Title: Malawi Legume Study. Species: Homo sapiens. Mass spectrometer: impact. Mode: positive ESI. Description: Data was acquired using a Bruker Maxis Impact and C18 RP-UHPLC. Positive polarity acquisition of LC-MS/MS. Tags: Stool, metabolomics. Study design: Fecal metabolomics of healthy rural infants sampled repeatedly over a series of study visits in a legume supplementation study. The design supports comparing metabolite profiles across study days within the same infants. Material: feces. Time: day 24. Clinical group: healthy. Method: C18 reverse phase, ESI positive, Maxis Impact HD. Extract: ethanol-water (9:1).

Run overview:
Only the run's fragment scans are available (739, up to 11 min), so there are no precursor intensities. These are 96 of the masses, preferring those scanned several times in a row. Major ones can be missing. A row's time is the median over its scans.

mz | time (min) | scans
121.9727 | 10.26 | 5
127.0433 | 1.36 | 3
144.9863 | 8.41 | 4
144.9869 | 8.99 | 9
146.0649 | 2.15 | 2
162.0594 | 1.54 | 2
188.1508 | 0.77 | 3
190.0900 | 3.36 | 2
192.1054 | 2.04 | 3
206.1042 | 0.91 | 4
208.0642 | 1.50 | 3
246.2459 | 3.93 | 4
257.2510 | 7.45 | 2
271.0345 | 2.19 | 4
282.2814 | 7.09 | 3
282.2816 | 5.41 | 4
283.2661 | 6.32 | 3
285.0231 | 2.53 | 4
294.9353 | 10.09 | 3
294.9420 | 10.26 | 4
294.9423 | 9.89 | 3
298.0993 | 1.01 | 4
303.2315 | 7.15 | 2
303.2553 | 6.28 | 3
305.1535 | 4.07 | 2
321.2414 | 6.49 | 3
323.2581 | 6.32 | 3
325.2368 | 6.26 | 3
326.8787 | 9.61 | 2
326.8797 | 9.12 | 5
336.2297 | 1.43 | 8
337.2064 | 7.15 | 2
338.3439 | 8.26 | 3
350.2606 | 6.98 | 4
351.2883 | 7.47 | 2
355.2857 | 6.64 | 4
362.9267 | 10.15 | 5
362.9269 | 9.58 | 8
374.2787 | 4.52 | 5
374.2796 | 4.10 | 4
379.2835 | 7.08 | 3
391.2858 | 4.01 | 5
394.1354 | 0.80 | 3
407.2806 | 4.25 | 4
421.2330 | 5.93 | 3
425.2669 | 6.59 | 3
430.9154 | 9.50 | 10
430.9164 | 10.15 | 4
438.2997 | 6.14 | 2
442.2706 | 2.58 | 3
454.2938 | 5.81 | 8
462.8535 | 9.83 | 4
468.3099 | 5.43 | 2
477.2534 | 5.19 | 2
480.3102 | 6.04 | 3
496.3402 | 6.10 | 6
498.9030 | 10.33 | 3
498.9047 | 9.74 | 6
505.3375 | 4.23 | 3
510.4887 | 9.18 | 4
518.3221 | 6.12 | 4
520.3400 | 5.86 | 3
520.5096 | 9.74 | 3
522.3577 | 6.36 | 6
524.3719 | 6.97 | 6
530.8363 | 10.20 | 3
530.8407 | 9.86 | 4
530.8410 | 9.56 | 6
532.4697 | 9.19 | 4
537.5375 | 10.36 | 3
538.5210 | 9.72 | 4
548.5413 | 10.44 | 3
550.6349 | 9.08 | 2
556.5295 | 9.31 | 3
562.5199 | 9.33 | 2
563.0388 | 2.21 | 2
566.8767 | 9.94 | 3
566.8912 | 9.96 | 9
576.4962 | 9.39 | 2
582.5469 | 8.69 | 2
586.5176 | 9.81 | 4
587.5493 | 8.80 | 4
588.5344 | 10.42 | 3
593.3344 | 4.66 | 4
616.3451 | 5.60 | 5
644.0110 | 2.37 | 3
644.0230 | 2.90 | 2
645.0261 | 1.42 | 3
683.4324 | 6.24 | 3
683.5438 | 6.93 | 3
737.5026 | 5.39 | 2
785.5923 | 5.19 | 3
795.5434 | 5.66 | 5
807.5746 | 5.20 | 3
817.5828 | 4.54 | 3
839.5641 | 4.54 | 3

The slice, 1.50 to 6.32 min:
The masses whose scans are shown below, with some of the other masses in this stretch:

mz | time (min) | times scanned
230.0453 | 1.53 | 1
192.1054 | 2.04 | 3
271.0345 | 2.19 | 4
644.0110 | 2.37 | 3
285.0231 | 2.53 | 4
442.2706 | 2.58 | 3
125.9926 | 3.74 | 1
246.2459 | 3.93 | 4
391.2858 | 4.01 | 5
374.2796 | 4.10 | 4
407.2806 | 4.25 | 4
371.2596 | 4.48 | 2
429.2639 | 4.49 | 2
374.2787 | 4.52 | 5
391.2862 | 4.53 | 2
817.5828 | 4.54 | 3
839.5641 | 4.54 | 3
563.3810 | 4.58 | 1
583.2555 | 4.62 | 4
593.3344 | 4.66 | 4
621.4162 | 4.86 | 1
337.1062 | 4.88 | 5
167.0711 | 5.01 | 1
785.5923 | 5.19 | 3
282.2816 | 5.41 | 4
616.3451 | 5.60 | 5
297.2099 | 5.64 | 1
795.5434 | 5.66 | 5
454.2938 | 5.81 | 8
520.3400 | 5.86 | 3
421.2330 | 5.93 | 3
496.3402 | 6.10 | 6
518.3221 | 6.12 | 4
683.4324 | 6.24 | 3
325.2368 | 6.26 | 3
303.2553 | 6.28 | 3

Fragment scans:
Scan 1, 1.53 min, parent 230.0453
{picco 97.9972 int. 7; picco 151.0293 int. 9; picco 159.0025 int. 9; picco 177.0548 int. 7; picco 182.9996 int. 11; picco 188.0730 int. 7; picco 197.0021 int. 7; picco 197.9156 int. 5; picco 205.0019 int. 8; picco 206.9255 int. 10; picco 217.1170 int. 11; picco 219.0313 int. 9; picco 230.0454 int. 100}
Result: Ion formula probably C7H13NNaO4S+. Another ion of the same compound would help confirm this.

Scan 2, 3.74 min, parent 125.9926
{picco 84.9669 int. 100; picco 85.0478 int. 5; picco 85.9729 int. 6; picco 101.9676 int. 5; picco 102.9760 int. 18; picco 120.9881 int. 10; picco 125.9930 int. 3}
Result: Reads as inorganic or metal-containing ion.

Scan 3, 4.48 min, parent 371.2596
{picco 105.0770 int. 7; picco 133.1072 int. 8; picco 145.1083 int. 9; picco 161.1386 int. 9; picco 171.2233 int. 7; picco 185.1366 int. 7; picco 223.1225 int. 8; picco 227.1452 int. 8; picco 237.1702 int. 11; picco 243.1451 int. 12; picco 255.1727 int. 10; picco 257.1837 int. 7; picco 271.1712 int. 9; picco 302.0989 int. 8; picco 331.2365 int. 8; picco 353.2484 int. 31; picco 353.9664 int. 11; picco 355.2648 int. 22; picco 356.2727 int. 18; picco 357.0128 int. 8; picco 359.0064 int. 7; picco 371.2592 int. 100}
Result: Ion formula probably C24H35O3+.

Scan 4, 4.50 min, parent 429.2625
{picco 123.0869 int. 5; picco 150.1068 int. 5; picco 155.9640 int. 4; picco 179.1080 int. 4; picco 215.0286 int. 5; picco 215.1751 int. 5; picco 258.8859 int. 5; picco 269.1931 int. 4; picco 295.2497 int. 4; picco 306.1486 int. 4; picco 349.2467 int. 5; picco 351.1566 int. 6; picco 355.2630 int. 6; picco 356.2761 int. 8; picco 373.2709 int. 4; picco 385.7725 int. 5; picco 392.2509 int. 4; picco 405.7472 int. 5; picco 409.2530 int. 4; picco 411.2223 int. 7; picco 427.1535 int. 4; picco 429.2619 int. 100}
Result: Ion formula probably C24H38NaO5+. A better scan would help confirm this.

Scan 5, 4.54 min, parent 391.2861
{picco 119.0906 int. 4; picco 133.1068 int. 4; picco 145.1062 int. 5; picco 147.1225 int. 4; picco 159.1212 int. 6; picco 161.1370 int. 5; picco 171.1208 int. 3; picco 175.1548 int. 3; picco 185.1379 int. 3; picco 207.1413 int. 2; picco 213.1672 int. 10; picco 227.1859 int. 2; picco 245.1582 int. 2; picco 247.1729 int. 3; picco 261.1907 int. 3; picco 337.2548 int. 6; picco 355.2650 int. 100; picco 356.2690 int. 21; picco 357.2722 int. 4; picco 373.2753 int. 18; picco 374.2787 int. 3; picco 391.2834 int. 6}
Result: Ion formula C24H39O4+; adduct and structure open. A better scan would help confirm this.
Peak assignments: m/z 337.2548 C24H33O+ loss of 3 H2O; m/z 355.2650 C24H35O2+ loss of 2 H2O; m/z 373.2753 C24H37O3+ loss of H2O; m/z 391.2834 C24H39O4+ precursor

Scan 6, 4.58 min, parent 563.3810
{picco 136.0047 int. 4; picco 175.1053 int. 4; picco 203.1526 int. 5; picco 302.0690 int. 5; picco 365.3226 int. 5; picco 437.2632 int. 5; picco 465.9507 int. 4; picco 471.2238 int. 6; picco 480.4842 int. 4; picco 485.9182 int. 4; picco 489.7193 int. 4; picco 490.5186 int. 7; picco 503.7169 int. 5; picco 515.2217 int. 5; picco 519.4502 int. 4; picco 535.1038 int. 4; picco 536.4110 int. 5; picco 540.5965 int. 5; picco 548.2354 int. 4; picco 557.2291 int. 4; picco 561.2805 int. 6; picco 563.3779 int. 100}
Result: Ion formula probably C27H56NaO10+. Another ion of the same compound would help confirm this.

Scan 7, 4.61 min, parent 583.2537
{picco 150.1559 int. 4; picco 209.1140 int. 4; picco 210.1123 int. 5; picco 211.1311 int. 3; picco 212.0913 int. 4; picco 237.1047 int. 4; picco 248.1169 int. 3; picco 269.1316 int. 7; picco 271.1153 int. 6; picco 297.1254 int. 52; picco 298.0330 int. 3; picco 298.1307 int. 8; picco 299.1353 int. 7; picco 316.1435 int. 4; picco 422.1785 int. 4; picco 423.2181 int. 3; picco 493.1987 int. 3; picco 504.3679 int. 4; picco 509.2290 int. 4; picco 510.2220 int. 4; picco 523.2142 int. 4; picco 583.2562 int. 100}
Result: Ion formula probably C33H35N4O6+.
Peak assignments: m/z 209.1140 C7H17N2O5+; m/z 210.1123 C11H16NO3+; m/z 212.0913 C10H14NO4+; m/z 248.1169 C16H14N3+; m/z 269.1316 C21H17+; m/z 299.1353 C12H19N4O5+; m/z 316.1435 C20H18N3O+; m/z 583.2562 C33H35N4O6+ precursor

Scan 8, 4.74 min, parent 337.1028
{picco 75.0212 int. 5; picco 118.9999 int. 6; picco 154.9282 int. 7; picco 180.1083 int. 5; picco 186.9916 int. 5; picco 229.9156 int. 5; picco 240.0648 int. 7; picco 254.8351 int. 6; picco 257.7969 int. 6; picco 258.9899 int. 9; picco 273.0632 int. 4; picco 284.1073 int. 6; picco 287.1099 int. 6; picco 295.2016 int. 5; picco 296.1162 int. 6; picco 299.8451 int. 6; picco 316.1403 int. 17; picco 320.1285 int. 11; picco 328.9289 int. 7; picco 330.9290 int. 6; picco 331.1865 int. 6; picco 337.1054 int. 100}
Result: Ion formula probably C18H18NaO5+. Another ion of the same compound would help confirm this.

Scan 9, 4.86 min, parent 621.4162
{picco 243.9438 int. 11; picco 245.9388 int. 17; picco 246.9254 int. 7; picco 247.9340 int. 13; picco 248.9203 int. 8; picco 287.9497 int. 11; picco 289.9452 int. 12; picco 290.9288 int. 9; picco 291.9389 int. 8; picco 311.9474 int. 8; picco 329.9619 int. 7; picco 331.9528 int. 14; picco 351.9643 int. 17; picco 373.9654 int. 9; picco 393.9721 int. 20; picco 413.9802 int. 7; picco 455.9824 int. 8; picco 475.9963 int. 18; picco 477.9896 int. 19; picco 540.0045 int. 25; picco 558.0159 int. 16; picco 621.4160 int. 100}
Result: Ion formula C30H62NaO11+; adduct and structure open. Another ion of the same compound would help confirm this. Some main peaks are unassigned, so the spectrum may be mixed.

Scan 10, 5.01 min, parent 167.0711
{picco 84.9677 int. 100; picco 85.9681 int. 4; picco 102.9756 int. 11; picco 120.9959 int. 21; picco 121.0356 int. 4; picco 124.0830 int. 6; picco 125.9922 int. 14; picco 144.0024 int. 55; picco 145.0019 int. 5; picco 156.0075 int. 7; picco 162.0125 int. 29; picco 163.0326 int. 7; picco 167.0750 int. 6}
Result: Ion formula probably C9H11O3+. A better scan would help confirm this. Some main peaks are unassigned, so the spectrum may be mixed.

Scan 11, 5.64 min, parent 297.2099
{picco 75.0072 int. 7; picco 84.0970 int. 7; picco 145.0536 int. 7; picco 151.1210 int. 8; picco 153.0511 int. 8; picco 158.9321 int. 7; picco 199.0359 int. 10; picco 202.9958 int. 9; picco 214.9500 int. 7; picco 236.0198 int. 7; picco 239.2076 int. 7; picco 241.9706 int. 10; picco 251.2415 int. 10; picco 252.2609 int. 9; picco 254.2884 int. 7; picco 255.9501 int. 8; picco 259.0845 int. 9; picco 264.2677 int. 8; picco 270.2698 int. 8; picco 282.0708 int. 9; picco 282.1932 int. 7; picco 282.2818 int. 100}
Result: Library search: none. Formula: undetermined.

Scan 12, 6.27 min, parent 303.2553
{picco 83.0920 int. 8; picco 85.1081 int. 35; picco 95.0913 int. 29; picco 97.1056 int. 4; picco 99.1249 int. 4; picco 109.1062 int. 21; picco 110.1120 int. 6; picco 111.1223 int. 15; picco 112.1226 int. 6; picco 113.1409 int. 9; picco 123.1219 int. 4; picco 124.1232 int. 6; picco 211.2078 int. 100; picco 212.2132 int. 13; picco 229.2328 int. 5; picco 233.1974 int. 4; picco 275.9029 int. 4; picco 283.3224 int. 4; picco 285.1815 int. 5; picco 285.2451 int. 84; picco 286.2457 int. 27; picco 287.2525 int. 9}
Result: Ion formula C17H35O4+; adduct and structure open. A better scan would help confirm this. Some main peaks are unassigned, so the spectrum may be mixed.

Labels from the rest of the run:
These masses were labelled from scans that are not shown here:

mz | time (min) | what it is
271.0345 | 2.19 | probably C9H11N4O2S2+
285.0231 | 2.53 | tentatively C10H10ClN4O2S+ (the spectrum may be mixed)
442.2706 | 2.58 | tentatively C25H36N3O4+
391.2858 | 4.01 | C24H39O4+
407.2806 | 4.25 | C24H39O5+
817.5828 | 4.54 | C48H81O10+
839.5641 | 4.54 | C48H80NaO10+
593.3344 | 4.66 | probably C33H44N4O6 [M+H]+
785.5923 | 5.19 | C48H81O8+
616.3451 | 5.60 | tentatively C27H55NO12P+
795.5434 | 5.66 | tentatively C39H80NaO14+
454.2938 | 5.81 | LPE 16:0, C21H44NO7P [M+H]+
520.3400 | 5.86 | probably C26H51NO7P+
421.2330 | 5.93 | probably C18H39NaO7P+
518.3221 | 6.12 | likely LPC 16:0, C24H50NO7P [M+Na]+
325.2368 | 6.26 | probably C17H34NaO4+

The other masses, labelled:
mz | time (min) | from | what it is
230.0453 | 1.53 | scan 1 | tentatively C7H13NNaO4S+
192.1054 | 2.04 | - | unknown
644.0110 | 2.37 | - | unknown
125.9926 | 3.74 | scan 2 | probably an inorganic or metal-containing ion
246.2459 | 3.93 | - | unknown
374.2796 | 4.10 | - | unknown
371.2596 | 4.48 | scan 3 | tentatively C24H35O3+
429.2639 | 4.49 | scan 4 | tentatively C24H38NaO5+
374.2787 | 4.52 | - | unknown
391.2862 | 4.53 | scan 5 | probably C24H39O4+
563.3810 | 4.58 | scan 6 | tentatively C27H56NaO10+
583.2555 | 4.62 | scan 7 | tentatively C33H35N4O6+
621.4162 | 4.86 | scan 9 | probably C30H62NaO11+ (the spectrum may be mixed)
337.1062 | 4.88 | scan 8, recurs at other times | tentatively C18H18NaO5+ (perhaps background, or a peak's tail)
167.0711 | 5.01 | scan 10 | tentatively C9H11O3+ (the spectrum may be mixed)
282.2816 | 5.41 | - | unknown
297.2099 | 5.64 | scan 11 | unknown
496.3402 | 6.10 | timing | probably [M+H]+ of the molecule that gives 518.3221 (likely LPC 16:0)
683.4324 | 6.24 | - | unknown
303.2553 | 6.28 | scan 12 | probably C17H35O4+ (the spectrum may be mixed)

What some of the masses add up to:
- At 6.12 min, 2 masses probably come from one molecule, likely LPC 16:0 (C24H50NO7P): 518.3221 [M+Na]+ and 496.3402 [M+H]+.